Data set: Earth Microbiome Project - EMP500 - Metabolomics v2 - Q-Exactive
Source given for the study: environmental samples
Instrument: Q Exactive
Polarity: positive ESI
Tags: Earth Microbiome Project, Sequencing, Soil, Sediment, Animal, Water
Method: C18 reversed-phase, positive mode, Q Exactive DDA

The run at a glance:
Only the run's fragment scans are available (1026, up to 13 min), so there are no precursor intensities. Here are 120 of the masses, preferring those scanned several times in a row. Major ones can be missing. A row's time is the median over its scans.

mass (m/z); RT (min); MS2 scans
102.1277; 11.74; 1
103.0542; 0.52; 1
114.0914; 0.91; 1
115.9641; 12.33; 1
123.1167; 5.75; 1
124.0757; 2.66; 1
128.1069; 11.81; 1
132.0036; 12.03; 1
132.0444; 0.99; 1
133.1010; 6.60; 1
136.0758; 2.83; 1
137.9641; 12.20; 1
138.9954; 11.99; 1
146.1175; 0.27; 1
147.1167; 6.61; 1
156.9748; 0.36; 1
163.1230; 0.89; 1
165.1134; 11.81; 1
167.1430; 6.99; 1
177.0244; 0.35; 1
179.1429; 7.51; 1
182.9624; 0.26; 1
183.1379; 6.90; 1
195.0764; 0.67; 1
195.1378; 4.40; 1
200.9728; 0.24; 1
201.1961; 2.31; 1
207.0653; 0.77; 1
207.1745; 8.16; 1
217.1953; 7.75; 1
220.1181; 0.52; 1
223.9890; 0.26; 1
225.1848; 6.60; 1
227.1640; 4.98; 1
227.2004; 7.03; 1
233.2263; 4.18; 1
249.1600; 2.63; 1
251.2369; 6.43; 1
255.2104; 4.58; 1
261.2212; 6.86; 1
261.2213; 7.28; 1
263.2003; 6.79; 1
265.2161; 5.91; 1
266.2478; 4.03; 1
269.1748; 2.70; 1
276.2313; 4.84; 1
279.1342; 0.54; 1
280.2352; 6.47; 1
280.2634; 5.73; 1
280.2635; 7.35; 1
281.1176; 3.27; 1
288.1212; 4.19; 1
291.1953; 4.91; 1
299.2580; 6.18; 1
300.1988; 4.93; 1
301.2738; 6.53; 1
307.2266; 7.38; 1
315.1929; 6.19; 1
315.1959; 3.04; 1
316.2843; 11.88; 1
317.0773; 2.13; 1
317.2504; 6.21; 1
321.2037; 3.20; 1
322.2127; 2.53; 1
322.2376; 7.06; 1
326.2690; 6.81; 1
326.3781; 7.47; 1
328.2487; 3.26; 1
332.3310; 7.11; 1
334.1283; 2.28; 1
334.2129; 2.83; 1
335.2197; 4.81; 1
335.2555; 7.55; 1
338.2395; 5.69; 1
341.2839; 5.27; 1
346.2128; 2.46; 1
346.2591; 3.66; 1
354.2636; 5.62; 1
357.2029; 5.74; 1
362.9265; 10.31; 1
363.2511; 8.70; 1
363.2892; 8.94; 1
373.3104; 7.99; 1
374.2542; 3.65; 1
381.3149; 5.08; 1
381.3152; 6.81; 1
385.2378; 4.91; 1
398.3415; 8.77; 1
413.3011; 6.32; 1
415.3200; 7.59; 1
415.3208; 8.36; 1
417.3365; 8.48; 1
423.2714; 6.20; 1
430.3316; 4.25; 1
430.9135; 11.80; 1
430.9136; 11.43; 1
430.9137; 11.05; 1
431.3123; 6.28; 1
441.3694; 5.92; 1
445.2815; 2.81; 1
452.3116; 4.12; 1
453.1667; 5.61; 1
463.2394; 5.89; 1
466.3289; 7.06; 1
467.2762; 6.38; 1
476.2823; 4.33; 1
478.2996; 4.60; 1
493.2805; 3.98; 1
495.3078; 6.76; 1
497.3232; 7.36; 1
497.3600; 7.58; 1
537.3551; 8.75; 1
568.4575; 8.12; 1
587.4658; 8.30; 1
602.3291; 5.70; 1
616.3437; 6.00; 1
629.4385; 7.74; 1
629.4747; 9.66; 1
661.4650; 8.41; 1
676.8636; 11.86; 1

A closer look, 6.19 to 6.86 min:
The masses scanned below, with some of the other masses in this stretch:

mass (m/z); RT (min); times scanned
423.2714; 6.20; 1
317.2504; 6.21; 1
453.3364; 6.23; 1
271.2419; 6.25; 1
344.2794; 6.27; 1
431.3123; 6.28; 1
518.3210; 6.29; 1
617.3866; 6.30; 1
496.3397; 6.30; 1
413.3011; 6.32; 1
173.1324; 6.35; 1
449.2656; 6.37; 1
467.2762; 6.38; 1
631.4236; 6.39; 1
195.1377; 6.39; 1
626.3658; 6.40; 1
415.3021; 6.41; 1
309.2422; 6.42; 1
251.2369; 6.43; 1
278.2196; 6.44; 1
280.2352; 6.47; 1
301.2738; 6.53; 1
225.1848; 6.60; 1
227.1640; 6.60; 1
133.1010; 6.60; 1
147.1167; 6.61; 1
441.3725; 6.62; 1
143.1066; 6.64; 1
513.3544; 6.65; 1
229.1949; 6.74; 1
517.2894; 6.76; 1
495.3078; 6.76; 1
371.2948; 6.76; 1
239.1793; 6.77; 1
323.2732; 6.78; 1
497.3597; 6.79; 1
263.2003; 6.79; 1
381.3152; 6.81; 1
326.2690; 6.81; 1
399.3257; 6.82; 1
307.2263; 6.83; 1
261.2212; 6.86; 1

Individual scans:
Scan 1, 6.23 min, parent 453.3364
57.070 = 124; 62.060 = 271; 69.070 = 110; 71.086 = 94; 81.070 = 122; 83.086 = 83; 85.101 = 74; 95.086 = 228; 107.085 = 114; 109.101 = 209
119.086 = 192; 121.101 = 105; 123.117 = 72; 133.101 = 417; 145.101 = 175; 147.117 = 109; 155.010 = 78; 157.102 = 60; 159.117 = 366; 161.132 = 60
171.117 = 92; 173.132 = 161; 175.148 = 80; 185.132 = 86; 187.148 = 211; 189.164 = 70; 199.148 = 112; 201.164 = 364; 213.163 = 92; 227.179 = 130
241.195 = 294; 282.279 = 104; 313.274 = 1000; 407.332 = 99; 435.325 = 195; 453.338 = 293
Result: The ion is C30H45O3+.
Ranked candidates for C30H46O4 [M+H-H2O]+:
C=C(C)C1CCC2(C(=O)O)CCC3(C)C(CCC4C5(C)CCC(=O)C(C)(C)C5C(O)CC43C)C12: 10%
other: 90%
Annotated peaks:
453.338 C30H45O3+ (precursor)
435.325 C30H43O2+ (loss of H2O)
407.332 C29H43O+ (loss of CH2O2)
313.274 C19H37O3+ (loss of C11H8)
241.195 C18H25+
227.179 C17H23+
213.163 C16H21+
201.164 C15H21+
199.148 C15H19+
189.164 C14H21+
187.148 C14H19+
185.132 C14H17+
175.148 C13H19+
173.132 C13H17+
171.117 C13H15+
161.132 C12H17+
159.117 C12H15+
157.102 C12H13+
147.117 C11H15+
145.101 C11H13+
133.101 C10H13+
123.117 C9H15+
119.086 C9H11+
109.101 C8H13+
107.085 C8H11+
95.086 C7H11+
85.101 C6H13+
83.086 C6H11+
81.070 C6H9+
71.086 C5H11+
69.070 C5H9+
57.070 C4H9+

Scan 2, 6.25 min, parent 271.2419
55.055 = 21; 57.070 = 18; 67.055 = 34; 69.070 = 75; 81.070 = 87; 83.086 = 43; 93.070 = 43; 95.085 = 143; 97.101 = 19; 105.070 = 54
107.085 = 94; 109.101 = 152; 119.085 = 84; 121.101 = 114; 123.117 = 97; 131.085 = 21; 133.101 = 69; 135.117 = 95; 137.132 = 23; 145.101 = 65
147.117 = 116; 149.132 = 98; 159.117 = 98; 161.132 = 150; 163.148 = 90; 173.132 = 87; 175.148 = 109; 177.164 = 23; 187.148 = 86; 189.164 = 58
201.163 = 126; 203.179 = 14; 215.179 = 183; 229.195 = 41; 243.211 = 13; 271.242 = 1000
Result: The ion is C20H31+.
Annotated peaks:
271.242 C20H31+ (precursor)
243.211 C18H27+ (loss of C2H4)
229.195 C17H25+ (loss of C3H6)
215.179 C16H23+ (loss of C4H8)
203.179 C15H23+ (loss of C5H8)
201.163 C15H21+ (loss of C5H10)
189.164 C14H21+ (loss of C6H10)
187.148 C14H19+ (loss of C6H12)
177.164 C13H21+ (loss of C7H10)
175.148 C13H19+ (loss of C7H12)
173.132 C13H17+ (loss of C7H14)
163.148 C12H19+ (loss of C8H12)
161.132 C12H17+ (loss of C8H14)
159.117 C12H15+ (loss of C8H16)
149.132 C11H17+ (loss of C9H14)
147.117 C11H15+ (loss of C9H16)
145.101 C11H13+ (loss of C9H18)
137.132 C10H17+ (loss of C10H14)
135.117 C10H15+ (loss of C10H16)
133.101 C10H13+ (loss of C10H18)
131.085 C10H11+ (loss of C10H20)
123.117 C9H15+ (loss of C11H16)
119.085 C9H11+ (loss of C11H20)
109.101 C8H13+ (loss of C12H18)
107.085 C8H11+ (loss of C12H20)
105.070 C8H9+ (loss of C12H22)
97.101 C7H13+ (loss of C13H18)
95.085 C7H11+ (loss of C13H20)
93.070 C7H9+ (loss of C13H22)
83.086 C6H11+ (loss of C14H20)
81.070 C6H9+ (loss of C14H22)
69.070 C5H9+
67.055 C5H7+
57.070 C4H9+
55.055 C4H7+

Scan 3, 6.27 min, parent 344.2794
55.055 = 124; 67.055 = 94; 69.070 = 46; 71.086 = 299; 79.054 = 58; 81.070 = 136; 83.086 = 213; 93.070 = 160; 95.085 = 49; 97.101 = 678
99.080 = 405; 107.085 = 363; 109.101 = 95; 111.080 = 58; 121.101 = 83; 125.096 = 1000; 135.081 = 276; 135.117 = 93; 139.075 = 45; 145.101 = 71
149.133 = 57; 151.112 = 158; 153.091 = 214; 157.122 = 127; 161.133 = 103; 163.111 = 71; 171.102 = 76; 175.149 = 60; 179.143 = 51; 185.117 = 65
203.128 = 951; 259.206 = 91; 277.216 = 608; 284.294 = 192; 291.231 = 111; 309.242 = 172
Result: The ion is C19H38NO4+. Likely class: Fatty Acyls.
Annotated peaks:
309.242 C19H33O3+ (loss of H2O + NH3)
291.231 C19H31O2+ (loss of 2 H2O + NH3)
277.216 C18H29O2+
259.206 C18H27O+
203.128 C10H19O4+ (loss of C9H19N)
185.117 C10H17O3+ (loss of C9H21NO)
179.143 C12H19O+
175.149 C13H19+
171.102 C9H15O3+ (loss of C10H23NO)
163.111 C11H15O+
161.133 C12H17+
157.122 C9H17O2+ (loss of C10H21NO2)
153.091 C9H13O2+
151.112 C10H15O+
149.133 C11H17+
145.101 C11H13+
139.075 C8H11O2+
135.117 C10H15+
135.081 C9H11O+
125.096 C8H13O+
111.080 C7H11O+
109.101 C8H13+
107.085 C8H11+
99.080 C6H11O+
97.101 C7H13+
95.085 C7H11+
93.070 C7H9+
83.086 C6H11+
81.070 C6H9+
79.054 C6H7+
71.086 C5H11+
69.070 C5H9+
67.055 C5H7+
55.055 C4H7+

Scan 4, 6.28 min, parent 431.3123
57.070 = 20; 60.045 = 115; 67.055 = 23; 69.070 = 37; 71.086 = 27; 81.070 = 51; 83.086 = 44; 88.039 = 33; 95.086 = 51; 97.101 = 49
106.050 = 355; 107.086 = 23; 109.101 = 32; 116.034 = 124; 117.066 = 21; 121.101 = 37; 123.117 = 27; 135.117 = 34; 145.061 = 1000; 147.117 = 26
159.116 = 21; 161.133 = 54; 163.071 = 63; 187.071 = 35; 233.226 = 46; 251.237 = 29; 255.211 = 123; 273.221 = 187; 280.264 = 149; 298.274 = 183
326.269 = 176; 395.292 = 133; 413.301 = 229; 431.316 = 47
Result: C22H43N2O6+; most likely C22H42N2O6 as [M+H]+. No structure assigned.
Annotated peaks:
431.316 C22H43N2O6+ (precursor)
413.301 C22H41N2O5+ (loss of H2O)
395.292 C22H39N2O4+ (loss of 2 H2O)
326.269 C19H36NO3+ (loss of C3H7NO3)
298.274 C18H36NO2+ (loss of C4H7NO4)
280.264 C18H34NO+ (loss of C4H9NO5)
273.221 C19H29O+
255.211 C19H27+
233.226 C17H29+ (loss of C5H14N2O6)
163.071 C5H11N2O4+
161.133 C12H17+
145.061 C5H9N2O3+
116.034 C4H6NO3+
106.050 C3H8NO3+
97.101 C7H13+
95.086 C7H11+
83.086 C6H11+
81.070 C6H9+
60.045 C2H6NO+

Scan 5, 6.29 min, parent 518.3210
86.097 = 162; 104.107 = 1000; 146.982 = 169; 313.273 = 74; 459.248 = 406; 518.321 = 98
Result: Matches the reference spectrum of LPC 16:0: C24H50NO7P, ion [M+Na]+.
Annotated peaks:
518.321 C24H50NNaO7P+ (precursor)
459.248 C21H41NaO7P+ (loss of C3H9N)
313.273 C19H37O3+
146.982 C2H5NaO4P+
104.107 C5H14NO+
86.097 C5H12N+

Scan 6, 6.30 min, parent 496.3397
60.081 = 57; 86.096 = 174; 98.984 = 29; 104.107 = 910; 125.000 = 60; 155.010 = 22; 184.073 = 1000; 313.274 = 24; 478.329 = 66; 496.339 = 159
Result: Elutes with scan 5, and the two masses fit one molecule, C24H50NO7P, as [M+Na]+ there and [M+H]+ here. Fragments are those of a lysophosphatidylcholine. Mass fits LPC 16:0, C24H50NO7P, as [M+H]+.
Annotated peaks:
496.339 C24H51NO7P+ (precursor)
478.329 C24H49NO6P+ (loss of H2O)
184.073 C5H15NO4P+
125.000 C2H6O4P+
104.107 C5H14NO+
86.096 C5H12N+
60.081 C3H10N+

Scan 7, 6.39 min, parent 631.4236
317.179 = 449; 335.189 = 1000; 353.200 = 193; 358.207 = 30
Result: Ranked ion formulas (unconfirmed): C36H60N2O5P+ 0.08. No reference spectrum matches.

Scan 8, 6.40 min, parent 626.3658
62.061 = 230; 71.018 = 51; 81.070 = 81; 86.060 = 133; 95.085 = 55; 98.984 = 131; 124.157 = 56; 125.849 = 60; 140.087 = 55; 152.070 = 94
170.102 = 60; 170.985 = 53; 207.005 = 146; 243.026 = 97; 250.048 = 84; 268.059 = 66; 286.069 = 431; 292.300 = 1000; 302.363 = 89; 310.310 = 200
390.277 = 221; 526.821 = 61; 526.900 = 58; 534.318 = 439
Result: Tentative composition C29H57NO11P+.
Annotated peaks:
534.318 C26H49NO8P+ (loss of C3H8O3)
390.277 C20H41NO4P+
310.310 C20H40NO+
292.300 C20H38N+
286.069 C8H17NO8P+
268.059 C8H15NO7P+
250.048 C8H13NO6P+
243.026 C6H12O8P+
207.005 C6H8O6P+
152.070 C8H10NO2+
98.984 H4O4P+
95.085 C7H11+
86.060 C4H8NO+
81.070 C6H9+
62.061 C2H8NO+

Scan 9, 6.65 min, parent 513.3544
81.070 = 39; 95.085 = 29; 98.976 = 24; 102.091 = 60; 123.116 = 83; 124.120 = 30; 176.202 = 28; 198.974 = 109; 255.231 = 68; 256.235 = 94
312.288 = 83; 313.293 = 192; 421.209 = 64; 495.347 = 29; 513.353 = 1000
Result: Tentative composition C30H50NaO5+. A better scan would help confirm this.

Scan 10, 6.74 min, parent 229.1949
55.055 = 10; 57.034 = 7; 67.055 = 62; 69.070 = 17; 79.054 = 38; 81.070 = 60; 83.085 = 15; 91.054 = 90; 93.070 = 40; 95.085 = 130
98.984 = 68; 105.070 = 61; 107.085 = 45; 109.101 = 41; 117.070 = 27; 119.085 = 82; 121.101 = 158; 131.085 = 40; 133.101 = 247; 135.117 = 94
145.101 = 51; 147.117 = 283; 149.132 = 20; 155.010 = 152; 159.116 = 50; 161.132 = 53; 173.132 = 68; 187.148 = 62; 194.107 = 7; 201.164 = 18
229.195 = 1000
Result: The ion is C17H25+.
Annotated peaks:
229.195 C17H25+ (precursor)
201.164 C15H21+ (loss of C2H4)
187.148 C14H19+ (loss of C3H6)
173.132 C13H17+ (loss of C4H8)
161.132 C12H17+ (loss of C5H8)
159.116 C12H15+ (loss of C5H10)
149.132 C11H17+ (loss of C6H8)
147.117 C11H15+ (loss of C6H10)
145.101 C11H13+ (loss of C6H12)
135.117 C10H15+ (loss of C7H10)
133.101 C10H13+ (loss of C7H12)
131.085 C10H11+ (loss of C7H14)
119.085 C9H11+ (loss of C8H14)
117.070 C9H9+ (loss of C8H16)
109.101 C8H13+ (loss of C9H12)
107.085 C8H11+ (loss of C9H14)
105.070 C8H9+ (loss of C9H16)
95.085 C7H11+ (loss of C10H14)
93.070 C7H9+ (loss of C10H16)
91.054 C7H7+ (loss of C10H18)
83.085 C6H11+ (loss of C11H14)
81.070 C6H9+ (loss of C11H16)
79.054 C6H7+ (loss of C11H18)
69.070 C5H9+ (loss of C12H16)
67.055 C5H7+ (loss of C12H18)

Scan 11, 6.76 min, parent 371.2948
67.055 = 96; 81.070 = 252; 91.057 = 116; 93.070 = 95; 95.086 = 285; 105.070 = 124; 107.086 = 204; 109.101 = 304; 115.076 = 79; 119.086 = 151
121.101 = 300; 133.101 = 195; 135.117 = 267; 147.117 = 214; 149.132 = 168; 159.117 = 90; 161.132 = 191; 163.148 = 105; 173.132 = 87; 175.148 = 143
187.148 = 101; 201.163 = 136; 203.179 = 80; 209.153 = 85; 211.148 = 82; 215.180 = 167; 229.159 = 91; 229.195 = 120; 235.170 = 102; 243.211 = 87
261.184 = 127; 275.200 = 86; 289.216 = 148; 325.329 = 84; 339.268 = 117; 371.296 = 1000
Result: The ion is C25H39O2+. Likely class: Steroids and steroid derivatives.
Annotated peaks:
371.296 C25H39O2+ (precursor)
339.268 C24H35O+ (loss of CH4O)
289.216 C19H29O2+ (loss of C6H10)
275.200 C18H27O2+ (loss of C7H12)
261.184 C17H25O2+ (loss of C8H14)
243.211 C18H27+ (loss of C7H12O2)
235.170 C15H23O2+ (loss of C10H16)
229.195 C17H25+ (loss of C8H14O2)
229.159 C16H21O+ (loss of C9H18O)
215.180 C16H23+ (loss of C9H16O2)
211.148 C16H19+ (loss of C9H20O2)
209.153 C13H21O2+ (loss of C12H18)
203.179 C15H23+ (loss of C10H16O2)
201.163 C15H21+ (loss of C10H18O2)
187.148 C14H19+ (loss of C11H20O2)
175.148 C13H19+ (loss of C12H20O2)
173.132 C13H17+ (loss of C12H22O2)
163.148 C12H19+
161.132 C12H17+
159.117 C12H15+
149.132 C11H17+
147.117 C11H15+
135.117 C10H15+
133.101 C10H13+
119.086 C9H11+
115.076 C6H11O2+
109.101 C8H13+
107.086 C8H11+
105.070 C8H9+
95.086 C7H11+
93.070 C7H9+
81.070 C6H9+
67.055 C5H7+

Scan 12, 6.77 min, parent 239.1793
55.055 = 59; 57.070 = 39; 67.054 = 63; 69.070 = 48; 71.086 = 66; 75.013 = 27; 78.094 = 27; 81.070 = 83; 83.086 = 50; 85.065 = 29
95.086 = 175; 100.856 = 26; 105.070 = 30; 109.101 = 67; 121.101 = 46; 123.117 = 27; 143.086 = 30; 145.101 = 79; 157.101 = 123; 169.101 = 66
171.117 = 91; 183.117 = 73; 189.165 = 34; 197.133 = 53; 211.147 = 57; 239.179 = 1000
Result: The ion is C18H23+.
Annotated peaks:
239.179 C18H23+ (precursor)
211.147 C16H19+ (loss of C2H4)
197.133 C15H17+ (loss of C3H6)
189.165 C14H21+ (loss of C4H2)
183.117 C14H15+ (loss of C4H8)
171.117 C13H15+ (loss of C5H8)
169.101 C13H13+ (loss of C5H10)
157.101 C12H13+ (loss of C6H10)
145.101 C11H13+ (loss of C7H10)
143.086 C11H11+ (loss of C7H12)
123.117 C9H15+ (loss of C9H8)
109.101 C8H13+ (loss of C10H10)
105.070 C8H9+ (loss of C10H14)
95.086 C7H11+ (loss of C11H12)
83.086 C6H11+ (loss of C12H12)
81.070 C6H9+ (loss of C12H14)
71.086 C5H11+ (loss of C13H12)
69.070 C5H9+ (loss of C13H14)
67.054 C5H7+ (loss of C13H16)
57.070 C4H9+ (loss of C14H14)
55.055 C4H7+ (loss of C14H16)

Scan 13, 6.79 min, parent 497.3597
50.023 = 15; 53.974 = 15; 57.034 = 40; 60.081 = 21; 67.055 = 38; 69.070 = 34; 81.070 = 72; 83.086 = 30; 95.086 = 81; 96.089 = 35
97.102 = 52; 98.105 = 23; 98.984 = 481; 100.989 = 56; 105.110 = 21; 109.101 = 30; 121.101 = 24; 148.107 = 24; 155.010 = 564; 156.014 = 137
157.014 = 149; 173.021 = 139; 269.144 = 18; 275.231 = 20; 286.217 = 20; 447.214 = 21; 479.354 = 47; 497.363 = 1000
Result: Low-mass fragments fit 109.101 C8H13+, 97.102 C7H13+, 95.086 C7H11+, 83.086 C6H11+, 81.070 C6H9+, 69.070 C5H9+, 67.055 C5H7+, 57.034 C3H5O+. Ranked ion formulas (unconfirmed): C25H54O7P+ 0.45; C30H50NaO4+ 0.11. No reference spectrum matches.

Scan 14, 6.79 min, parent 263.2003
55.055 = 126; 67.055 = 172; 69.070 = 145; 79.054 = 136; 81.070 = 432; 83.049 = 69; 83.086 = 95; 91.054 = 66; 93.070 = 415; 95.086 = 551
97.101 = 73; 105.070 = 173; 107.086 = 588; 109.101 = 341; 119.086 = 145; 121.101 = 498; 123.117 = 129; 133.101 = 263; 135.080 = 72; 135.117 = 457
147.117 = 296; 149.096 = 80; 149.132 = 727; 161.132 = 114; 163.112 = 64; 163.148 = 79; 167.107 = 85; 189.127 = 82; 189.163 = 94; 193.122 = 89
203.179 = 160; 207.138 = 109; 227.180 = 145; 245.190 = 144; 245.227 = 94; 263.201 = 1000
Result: The ion is C17H27O2+.
Annotated peaks:
263.201 C17H27O2+ (precursor)
245.190 C17H25O+ (loss of H2O)
227.180 C17H23+ (loss of 2 H2O)
207.138 C13H19O2+ (loss of C4H8)
203.179 C15H23+ (loss of C2H4O2)
193.122 C12H17O2+ (loss of C5H10)
189.163 C14H21+ (loss of C3H6O2)
189.127 C13H17O+ (loss of C4H10O)
167.107 C10H15O2+ (loss of C7H12)
163.148 C12H19+ (loss of C5H8O2)
163.112 C11H15O+ (loss of C6H12O)
161.132 C12H17+ (loss of C5H10O2)
149.132 C11H17+ (loss of C6H10O2)
149.096 C10H13O+ (loss of C7H14O)
147.117 C11H15+ (loss of C6H12O2)
135.117 C10H15+ (loss of C7H12O2)
135.080 C9H11O+ (loss of C8H16O)
133.101 C10H13+ (loss of C7H14O2)
123.117 C9H15+ (loss of C8H12O2)
119.086 C9H11+ (loss of C8H16O2)
109.101 C8H13+ (loss of C9H14O2)
107.086 C8H11+ (loss of C9H16O2)
105.070 C8H9+ (loss of C9H18O2)
97.101 C7H13+ (loss of C10H14O2)
95.086 C7H11+ (loss of C10H16O2)
93.070 C7H9+ (loss of C10H18O2)
91.054 C7H7+ (loss of C10H20O2)
83.086 C6H11+ (loss of C11H16O2)
83.049 C5H7O+ (loss of C12H20O)
81.070 C6H9+ (loss of C11H18O2)
79.054 C6H7+ (loss of C11H20O2)
69.070 C5H9+ (loss of C12H18O2)
67.055 C5H7+ (loss of C12H20O2)
55.055 C4H7+

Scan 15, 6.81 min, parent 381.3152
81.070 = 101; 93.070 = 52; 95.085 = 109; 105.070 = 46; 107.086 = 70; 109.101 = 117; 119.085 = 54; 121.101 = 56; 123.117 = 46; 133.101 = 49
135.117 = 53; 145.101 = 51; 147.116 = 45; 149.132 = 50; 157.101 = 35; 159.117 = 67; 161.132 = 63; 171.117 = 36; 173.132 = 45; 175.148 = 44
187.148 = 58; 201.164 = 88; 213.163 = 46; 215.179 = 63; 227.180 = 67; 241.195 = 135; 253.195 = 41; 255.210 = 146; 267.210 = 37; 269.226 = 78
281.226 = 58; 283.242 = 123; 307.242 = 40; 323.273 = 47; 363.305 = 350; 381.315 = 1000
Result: The ion is C27H41O+. Likely class: Steroids and steroid derivatives.
Annotated peaks:
381.315 C27H41O+ (precursor)
363.305 C27H39+ (loss of H2O)
323.273 C24H35+ (loss of C3H6O)
307.242 C23H31+ (loss of C4H10O)
283.242 C21H31+ (loss of C6H10O)
281.226 C21H29+ (loss of C6H12O)
269.226 C20H29+ (loss of C7H12O)
267.210 C20H27+ (loss of C7H14O)
255.210 C19H27+ (loss of C8H14O)
253.195 C19H25+ (loss of C8H16O)
241.195 C18H25+ (loss of C9H16O)
227.180 C17H23+ (loss of C10H18O)
215.179 C16H23+ (loss of C11H18O)
213.163 C16H21+ (loss of C11H20O)
201.164 C15H21+ (loss of C12H20O)
187.148 C14H19+ (loss of C13H22O)
175.148 C13H19+
173.132 C13H17+
171.117 C13H15+
161.132 C12H17+
159.117 C12H15+
157.101 C12H13+
149.132 C11H17+
147.116 C11H15+
145.101 C11H13+
135.117 C10H15+
133.101 C10H13+
123.117 C9H15+
119.085 C9H11+
109.101 C8H13+
107.086 C8H11+
105.070 C8H9+
95.085 C7H11+
93.070 C7H9+
81.070 C6H9+

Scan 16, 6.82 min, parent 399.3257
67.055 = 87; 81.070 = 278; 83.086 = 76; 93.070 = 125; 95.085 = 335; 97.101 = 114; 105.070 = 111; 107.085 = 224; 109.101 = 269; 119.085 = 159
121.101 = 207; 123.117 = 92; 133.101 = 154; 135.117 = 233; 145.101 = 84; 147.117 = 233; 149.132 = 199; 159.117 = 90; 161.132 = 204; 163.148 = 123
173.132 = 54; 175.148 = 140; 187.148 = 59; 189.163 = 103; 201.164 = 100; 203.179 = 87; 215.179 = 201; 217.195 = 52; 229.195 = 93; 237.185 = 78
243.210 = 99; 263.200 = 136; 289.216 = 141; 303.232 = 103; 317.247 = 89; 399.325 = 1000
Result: Level 3: related to the [M+H-2H2O]+ ion of ChenoDeoxyCholic acid, CC(CCC(=O)O)C1CCC2C3C(O)CC4CC(O)CCC4(C)C3CCC12C, with +C3H6 (+42.0470 Da). That gives C27H43O2+.
Annotated peaks:
399.325 C27H43O2+ (precursor)
317.247 C21H33O2+ (loss of C6H10)
303.232 C20H31O2+ (loss of C7H12)
289.216 C19H29O2+ (loss of C8H14)
263.200 C17H27O2+ (loss of C10H16)
243.210 C18H27+ (loss of C9H16O2)
237.185 C15H25O2+ (loss of C12H18)
229.195 C17H25+ (loss of C10H18O2)
217.195 C16H25+ (loss of C11H18O2)
215.179 C16H23+ (loss of C11H20O2)
203.179 C15H23+ (loss of C12H20O2)
201.164 C15H21+ (loss of C12H22O2)
189.163 C14H21+
187.148 C14H19+
175.148 C13H19+
173.132 C13H17+
163.148 C12H19+
161.132 C12H17+
159.117 C12H15+
149.132 C11H17+
147.117 C11H15+
145.101 C11H13+
135.117 C10H15+
133.101 C10H13+
123.117 C9H15+
119.085 C9H11+
109.101 C8H13+
107.085 C8H11+
105.070 C8H9+
97.101 C7H13+
95.085 C7H11+
93.070 C7H9+
83.086 C6H11+
81.070 C6H9+
67.055 C5H7+

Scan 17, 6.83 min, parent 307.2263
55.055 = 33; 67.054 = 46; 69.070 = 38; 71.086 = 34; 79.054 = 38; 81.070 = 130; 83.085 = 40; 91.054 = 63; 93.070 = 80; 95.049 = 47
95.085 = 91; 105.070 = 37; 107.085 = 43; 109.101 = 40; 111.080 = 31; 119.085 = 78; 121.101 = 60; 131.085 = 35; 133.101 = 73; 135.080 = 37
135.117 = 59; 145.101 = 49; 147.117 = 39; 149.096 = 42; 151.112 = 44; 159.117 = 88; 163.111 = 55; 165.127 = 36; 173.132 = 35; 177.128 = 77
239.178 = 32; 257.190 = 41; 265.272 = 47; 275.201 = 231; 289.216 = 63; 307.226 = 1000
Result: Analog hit: FA 18:2;O3 | [M+H-2H2O]+ | delta +14.0157 | +CH2. That gives C19H31O3+. Most simply one more CH2 (methylated form or homolog), position undetermined. The scaffold is a hypothesis.
Annotated peaks:
307.226 C19H31O3+ (precursor)
289.216 C19H29O2+ (loss of H2O)
275.201 C18H27O2+ (loss of CH4O)
257.190 C18H25O+
177.128 C12H17O+ (loss of C7H14O2)
173.132 C13H17+ (loss of C6H14O3)
165.127 C11H17O+ (loss of C8H14O2)
163.111 C11H15O+ (loss of C8H16O2)
159.117 C12H15+ (loss of C7H16O3)
151.112 C10H15O+ (loss of C9H16O2)
149.096 C10H13O+ (loss of C9H18O2)
147.117 C11H15+ (loss of C8H16O3)
145.101 C11H13+ (loss of C8H18O3)
135.117 C10H15+ (loss of C9H16O3)
135.080 C9H11O+ (loss of C10H20O2)
133.101 C10H13+ (loss of C9H18O3)
131.085 C10H11+ (loss of C9H20O3)
119.085 C9H11+ (loss of C10H20O3)
111.080 C7H11O+ (loss of C12H20O2)
109.101 C8H13+ (loss of C11H18O3)
107.085 C8H11+
105.070 C8H9+
95.085 C7H11+
95.049 C6H7O+
93.070 C7H9+
91.054 C7H7+
83.085 C6H11+
81.070 C6H9+
79.054 C6H7+
69.070 C5H9+
67.054 C5H7+
55.055 C4H7+

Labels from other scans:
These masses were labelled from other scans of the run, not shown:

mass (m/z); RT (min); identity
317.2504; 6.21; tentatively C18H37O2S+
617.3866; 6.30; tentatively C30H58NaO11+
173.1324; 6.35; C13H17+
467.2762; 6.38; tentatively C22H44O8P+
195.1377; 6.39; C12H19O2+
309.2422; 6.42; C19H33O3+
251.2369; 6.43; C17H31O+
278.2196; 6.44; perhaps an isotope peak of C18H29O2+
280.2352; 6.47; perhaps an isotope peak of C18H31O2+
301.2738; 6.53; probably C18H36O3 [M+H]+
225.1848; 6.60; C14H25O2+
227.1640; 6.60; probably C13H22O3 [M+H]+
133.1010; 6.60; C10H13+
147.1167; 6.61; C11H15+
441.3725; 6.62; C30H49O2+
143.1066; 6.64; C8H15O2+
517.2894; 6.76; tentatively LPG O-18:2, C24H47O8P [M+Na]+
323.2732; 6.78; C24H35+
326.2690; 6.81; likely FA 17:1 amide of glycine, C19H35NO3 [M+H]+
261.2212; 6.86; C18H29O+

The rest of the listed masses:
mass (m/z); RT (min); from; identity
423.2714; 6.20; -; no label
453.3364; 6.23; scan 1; C30H45O3+
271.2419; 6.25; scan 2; C20H31+
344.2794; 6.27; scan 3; C19H38NO4+
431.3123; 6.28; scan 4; probably C22H42N2O6 [M+H]+
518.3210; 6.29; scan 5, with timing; probably [M+Na]+ of the molecule that gives 496.3397 (LPC 16:0)
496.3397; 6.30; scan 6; LPC 16:0, C24H50NO7P [M+H]+
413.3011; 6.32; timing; probably [M+H-H2O]+ of the molecule that gives 431.3123 (C22H42N2O6)
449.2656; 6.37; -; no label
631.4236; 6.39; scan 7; no label
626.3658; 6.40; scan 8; tentatively C29H57NO11P+
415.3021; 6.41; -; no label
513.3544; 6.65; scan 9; tentatively C30H50NaO5+
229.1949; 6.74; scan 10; C17H25+
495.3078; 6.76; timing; probably [M+H]+ of the molecule that gives 517.2894 (tentatively LPG O-18:2)
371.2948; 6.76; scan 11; C25H39O2+
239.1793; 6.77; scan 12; C18H23+
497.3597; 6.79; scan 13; no label
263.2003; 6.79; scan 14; C17H27O2+
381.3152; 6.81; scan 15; C27H41O+
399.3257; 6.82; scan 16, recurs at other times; C27H43O2+ (perhaps background, or a peak's tail)
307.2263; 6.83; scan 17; C19H31O3+

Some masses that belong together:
- At 6.28 min, 2 masses probably come from one molecule, C22H42N2O6: 431.3123 [M+H]+ and 413.3011 [M+H-H2O]+.
- At 6.30 min, 2 masses probably come from one molecule, LPC 16:0 (C24H50NO7P): 496.3397 [M+H]+ and 518.3210 [M+Na]+.
- At 6.76 min, 2 masses probably come from one molecule, tentatively LPG O-18:2 (C24H47O8P): 517.2894 [M+Na]+ and 495.3078 [M+H]+.